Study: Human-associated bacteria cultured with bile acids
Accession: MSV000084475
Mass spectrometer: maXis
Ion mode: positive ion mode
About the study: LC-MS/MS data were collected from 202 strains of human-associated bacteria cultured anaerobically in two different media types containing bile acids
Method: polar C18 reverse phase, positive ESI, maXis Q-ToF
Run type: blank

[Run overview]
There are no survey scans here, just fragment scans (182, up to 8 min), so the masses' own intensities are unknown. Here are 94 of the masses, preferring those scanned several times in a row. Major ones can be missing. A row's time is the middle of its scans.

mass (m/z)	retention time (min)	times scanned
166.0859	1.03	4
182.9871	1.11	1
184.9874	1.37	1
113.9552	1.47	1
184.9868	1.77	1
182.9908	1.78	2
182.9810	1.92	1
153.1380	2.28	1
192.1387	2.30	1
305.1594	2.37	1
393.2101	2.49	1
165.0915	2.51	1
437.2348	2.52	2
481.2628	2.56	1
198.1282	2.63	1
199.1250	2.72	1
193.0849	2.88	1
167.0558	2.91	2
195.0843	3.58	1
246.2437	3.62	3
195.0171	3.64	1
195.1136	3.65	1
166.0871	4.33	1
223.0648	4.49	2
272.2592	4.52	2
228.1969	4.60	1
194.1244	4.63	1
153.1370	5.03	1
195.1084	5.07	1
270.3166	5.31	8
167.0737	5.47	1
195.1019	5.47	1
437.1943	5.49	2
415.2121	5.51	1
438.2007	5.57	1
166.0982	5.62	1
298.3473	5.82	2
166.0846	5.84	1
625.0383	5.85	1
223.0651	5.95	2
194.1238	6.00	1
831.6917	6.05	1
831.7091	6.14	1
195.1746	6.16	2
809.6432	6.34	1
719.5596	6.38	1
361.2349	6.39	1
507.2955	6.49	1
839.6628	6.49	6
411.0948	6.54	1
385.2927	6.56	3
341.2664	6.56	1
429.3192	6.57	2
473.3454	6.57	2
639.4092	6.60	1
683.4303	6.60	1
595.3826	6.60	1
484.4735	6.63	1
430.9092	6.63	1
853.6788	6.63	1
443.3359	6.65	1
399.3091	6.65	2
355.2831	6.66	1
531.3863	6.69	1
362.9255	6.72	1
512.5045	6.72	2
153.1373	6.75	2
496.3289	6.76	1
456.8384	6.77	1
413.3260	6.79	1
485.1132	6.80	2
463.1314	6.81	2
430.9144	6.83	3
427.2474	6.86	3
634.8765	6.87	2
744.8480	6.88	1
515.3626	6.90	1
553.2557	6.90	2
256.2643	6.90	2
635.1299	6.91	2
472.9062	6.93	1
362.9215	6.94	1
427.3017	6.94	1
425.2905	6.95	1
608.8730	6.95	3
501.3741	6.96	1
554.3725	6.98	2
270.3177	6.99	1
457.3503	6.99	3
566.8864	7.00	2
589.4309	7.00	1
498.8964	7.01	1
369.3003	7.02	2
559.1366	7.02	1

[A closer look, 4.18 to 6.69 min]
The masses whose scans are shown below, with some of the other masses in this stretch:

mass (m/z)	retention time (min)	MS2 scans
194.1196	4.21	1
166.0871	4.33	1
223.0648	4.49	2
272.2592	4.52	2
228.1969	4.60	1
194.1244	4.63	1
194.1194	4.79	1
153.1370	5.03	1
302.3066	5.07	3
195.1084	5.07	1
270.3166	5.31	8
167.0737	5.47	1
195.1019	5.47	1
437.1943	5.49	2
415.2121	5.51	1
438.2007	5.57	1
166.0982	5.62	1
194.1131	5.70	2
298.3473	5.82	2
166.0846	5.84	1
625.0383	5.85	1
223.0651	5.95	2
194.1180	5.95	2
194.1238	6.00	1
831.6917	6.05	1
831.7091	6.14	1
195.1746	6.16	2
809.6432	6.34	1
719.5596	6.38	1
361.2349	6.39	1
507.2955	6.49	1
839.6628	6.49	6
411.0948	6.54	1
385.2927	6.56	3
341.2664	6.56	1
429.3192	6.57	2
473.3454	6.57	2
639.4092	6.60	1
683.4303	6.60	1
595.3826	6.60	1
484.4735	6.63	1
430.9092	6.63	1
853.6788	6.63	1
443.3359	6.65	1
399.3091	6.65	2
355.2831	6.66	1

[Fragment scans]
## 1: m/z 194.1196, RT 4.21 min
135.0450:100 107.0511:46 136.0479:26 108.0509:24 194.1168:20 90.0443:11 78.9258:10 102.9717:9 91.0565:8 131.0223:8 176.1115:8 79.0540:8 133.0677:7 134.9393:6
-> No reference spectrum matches. No confident formula. Precursor loses C3H9N to 135.0450.

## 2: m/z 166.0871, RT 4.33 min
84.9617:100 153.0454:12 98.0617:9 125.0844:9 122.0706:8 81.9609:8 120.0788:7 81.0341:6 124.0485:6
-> Tentative composition C9H12NO2+. This scan alone may not settle the call. Some main peaks are unassigned, so the spectrum may be mixed.

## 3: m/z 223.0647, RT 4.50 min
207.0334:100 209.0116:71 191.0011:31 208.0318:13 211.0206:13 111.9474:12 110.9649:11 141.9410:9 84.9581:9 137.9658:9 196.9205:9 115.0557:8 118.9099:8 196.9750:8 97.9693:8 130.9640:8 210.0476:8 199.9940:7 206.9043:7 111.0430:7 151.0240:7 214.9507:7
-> Tentative composition C9H19S3+. This scan alone may not settle the call. Some main peaks are unassigned, so the spectrum may be mixed.

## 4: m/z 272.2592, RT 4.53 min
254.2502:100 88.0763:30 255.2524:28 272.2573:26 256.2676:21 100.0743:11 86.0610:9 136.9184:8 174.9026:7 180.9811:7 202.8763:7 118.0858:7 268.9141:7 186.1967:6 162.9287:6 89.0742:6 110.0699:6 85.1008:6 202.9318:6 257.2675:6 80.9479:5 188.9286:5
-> Tentative composition C16H34NO2+.

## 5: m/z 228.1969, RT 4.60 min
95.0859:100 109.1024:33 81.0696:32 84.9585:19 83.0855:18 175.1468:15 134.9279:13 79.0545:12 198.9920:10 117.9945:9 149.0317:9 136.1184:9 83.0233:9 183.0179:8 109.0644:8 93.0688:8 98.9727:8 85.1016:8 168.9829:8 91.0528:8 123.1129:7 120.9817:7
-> Tentative composition C13H26NO2+. Estimated probability 0.57.
Fragment ions:
79.0545 C6H7+
81.0696 C6H9+
83.0855 C6H11+
85.1016 C6H13+
95.0859 C7H11+
109.0644 C7H9O+

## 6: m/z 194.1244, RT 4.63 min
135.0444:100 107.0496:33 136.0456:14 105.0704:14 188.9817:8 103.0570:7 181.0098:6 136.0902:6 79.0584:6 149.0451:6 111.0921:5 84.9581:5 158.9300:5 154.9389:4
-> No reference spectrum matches. No confident formula.

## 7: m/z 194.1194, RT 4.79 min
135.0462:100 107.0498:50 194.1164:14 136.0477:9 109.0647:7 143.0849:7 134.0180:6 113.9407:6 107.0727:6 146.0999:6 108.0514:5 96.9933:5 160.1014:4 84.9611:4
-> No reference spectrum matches. No confident formula. Precursor loses C3H9N to 135.0462. Small ions: 107.0498 C7H7O+.

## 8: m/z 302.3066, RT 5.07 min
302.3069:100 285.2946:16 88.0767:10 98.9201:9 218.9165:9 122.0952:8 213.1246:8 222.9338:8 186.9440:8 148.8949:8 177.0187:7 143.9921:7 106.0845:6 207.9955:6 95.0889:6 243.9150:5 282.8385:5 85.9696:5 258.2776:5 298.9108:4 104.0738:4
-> Composition C18H40NO2+; not identified further. This scan alone may not settle the call.

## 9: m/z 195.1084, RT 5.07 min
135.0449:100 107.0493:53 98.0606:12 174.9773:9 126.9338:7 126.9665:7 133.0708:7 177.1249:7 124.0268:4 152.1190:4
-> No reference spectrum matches. No confident formula.

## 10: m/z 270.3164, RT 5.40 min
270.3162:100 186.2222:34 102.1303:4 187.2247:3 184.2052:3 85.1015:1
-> Composition C18H40N+; not identified further. Estimated probability 0.97. Class: Organonitrogen compounds. This scan alone may not settle the call.
Fragment ions:
85.1015 C6H13+
184.2052 C12H26N+ (loss of C6H14)
186.2222 C12H28N+ (loss of C6H12)
270.3162 C18H40N+ (precursor)

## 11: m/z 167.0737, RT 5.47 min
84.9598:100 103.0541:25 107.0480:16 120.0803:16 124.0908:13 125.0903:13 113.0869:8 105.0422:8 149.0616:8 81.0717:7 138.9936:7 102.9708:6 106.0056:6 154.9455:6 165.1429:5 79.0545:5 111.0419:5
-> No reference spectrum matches. No confident formula.

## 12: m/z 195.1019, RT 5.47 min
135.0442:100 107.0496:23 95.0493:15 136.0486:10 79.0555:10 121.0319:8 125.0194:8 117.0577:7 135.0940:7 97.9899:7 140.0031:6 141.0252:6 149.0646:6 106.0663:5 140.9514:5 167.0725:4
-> Ion C11H15O3+, likely [M+H]+ of C11H14O3; structure open. This scan alone may not settle the call. Estimated probability 0.79.
Fragment ions:
95.0493 C6H7O+
107.0496 C7H7O+ (loss of C4H8O2)
135.0442 C8H7O2+ (loss of C3H8O)

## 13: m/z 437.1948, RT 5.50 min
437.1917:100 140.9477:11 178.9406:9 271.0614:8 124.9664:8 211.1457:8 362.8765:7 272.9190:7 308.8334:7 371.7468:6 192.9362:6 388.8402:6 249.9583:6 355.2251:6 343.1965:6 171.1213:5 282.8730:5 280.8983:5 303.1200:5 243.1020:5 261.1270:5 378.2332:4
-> Tentative composition C24H30NaO6+. This scan alone may not settle the call.

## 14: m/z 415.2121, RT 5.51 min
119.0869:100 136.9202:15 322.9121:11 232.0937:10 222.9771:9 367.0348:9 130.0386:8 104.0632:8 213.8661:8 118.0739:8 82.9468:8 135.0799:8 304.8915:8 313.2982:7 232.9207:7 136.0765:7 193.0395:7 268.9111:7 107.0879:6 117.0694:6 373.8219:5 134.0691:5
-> Composition C24H31O6+; not identified further. This scan alone may not settle the call.

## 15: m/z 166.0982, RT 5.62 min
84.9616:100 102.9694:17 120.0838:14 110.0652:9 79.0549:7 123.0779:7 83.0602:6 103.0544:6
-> Tentative composition C8H12N3O+. This scan alone may not settle the call. Some main peaks are unassigned, so the spectrum may be mixed.

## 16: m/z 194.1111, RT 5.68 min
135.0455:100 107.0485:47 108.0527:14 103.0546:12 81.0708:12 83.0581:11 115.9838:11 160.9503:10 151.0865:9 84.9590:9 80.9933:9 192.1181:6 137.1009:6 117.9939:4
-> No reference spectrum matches. No confident formula.

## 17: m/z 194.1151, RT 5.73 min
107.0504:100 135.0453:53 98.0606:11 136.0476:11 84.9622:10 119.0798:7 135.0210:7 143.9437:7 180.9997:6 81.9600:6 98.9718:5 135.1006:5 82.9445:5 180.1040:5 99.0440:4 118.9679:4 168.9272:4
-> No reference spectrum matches. No confident formula. Small ions: 135.1006 C6H15O3+, 98.0606 C5H8NO+.

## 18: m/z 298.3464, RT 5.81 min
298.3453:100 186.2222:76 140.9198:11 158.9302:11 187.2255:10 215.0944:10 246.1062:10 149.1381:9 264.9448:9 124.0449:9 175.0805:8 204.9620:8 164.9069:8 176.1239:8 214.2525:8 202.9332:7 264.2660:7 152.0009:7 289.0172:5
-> Composition C20H44N+; not identified further.

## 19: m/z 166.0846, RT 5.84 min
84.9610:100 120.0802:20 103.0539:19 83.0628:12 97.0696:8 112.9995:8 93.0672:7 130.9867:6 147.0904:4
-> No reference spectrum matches. No confident formula. Small ions: 120.0802 C8H10N+, 103.0539 C8H7+.

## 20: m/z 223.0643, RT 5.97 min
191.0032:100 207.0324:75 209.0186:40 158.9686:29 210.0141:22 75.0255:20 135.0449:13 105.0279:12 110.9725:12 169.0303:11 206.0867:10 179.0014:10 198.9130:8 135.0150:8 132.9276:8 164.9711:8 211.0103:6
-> Tentative composition C9H19S3+. Some main peaks are unassigned, so the spectrum may be mixed.

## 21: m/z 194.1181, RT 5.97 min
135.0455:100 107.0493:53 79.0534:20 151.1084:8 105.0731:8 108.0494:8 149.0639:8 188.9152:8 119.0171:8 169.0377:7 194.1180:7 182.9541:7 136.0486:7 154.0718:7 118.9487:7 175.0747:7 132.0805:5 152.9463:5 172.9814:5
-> Composition C11H16NO2+; not identified further. This scan alone may not settle the call.

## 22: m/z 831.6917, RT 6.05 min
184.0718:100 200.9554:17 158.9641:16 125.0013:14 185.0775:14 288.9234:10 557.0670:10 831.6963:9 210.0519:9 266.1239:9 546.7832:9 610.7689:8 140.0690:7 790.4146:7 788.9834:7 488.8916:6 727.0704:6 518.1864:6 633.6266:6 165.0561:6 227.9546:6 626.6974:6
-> Tentative composition C47H96N2O7P+. This scan alone may not settle the call.

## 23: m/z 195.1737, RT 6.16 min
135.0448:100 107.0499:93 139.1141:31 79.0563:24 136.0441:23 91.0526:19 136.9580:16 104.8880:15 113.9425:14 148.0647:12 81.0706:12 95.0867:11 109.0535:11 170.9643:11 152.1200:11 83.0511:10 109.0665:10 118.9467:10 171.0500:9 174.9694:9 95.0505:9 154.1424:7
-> Composition C13H23O+; not identified further. This scan alone may not settle the call. Some main peaks are unassigned, so the spectrum may be mixed.

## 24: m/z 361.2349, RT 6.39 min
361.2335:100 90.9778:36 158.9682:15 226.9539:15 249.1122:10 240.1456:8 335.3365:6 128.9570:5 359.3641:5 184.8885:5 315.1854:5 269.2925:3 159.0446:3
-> Tentative composition C20H34NaO4+. This scan alone may not settle the call.

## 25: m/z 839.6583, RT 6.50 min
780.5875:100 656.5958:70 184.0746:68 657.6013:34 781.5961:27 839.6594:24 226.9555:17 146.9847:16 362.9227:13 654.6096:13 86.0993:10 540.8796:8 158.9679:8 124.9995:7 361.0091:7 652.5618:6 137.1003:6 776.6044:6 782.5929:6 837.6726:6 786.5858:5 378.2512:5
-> A weak lead: SM 41:1;O3, C46H93N2O7P, [M+Na]+. Estimated probability 0.59.
Fragment ions:
146.9847 C4H4O4P+
780.5875 C43H84NNaO7P+ (loss of C3H9N)
839.6594 C46H93N2NaO7P+ (precursor)

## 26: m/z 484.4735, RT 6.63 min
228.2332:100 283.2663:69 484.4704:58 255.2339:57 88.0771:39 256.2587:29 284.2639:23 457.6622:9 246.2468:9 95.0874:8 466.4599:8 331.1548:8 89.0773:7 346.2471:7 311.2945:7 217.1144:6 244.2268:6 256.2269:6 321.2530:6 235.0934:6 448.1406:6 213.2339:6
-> Tentative composition C30H62NO3+. This scan alone may not settle the call.

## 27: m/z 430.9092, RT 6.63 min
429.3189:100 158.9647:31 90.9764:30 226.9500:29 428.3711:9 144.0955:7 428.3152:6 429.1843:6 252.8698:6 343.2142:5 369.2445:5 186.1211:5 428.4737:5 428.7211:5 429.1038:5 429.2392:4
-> Reads as inorganic or metal-containing ion. Estimated probability 0.80.

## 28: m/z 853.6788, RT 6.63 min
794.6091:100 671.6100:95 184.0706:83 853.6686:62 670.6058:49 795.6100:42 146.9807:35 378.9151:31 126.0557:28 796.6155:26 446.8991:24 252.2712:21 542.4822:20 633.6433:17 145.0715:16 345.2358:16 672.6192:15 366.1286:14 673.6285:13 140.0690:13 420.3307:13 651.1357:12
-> Tentative composition C49H94N2O7P+.
Fragment ions:
126.0557 C6H8NO2+
794.6091 C46H85NO7P+ (loss of C3H9N)

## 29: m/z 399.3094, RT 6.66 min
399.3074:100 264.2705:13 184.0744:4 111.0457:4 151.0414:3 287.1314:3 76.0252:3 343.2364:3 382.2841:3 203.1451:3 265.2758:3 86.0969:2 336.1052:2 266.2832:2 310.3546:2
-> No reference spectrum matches. No confident formula. Precursor loses NH3 to 382.2841. Small ions: 86.0969 C5H12N+.

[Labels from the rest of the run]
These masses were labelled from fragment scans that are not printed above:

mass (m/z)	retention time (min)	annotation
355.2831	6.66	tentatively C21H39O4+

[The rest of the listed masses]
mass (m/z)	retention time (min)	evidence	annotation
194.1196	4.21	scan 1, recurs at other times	unassigned (perhaps background, or a peak's tail)
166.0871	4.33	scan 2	tentatively C9H12NO2+ (the spectrum may be mixed)
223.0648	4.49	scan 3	tentatively C9H19S3+ (the spectrum may be mixed)
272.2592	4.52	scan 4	tentatively C16H34NO2+
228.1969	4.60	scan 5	tentatively C13H26NO2+
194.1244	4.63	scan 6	unassigned
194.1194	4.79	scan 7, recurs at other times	unassigned (perhaps background, or a peak's tail)
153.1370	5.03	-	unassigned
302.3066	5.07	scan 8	probably C18H40NO2+
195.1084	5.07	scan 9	unassigned
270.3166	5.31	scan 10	probably C18H40N+
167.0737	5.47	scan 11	unassigned
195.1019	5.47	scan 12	probably C11H14O3 [M+H]+
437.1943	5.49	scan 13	tentatively C24H30NaO6+
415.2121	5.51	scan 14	probably C24H31O6+
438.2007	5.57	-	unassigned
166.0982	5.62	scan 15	tentatively C8H12N3O+ (the spectrum may be mixed)
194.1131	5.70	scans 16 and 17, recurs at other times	unassigned (perhaps background, or a peak's tail)
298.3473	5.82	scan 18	probably C20H44N+
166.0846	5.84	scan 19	unassigned
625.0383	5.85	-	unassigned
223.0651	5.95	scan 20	tentatively C9H19S3+ (the spectrum may be mixed)
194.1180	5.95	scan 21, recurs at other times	probably C11H16NO2+ (perhaps background, or a peak's tail)
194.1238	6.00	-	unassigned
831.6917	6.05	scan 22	tentatively C47H96N2O7P+
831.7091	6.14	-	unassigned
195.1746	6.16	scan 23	probably C13H23O+ (the spectrum may be mixed)
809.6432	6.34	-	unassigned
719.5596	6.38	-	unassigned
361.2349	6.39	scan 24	tentatively C20H34NaO4+
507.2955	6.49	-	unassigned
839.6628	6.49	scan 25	tentatively SM 41:1;O3, C46H93N2O7P [M+Na]+
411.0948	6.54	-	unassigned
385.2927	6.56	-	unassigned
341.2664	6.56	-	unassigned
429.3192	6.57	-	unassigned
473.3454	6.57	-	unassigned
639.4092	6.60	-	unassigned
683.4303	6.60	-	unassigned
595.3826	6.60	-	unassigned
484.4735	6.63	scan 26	tentatively C30H62NO3+
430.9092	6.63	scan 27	probably an inorganic or metal-containing ion
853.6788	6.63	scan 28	tentatively C49H94N2O7P+
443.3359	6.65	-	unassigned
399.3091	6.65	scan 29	unassigned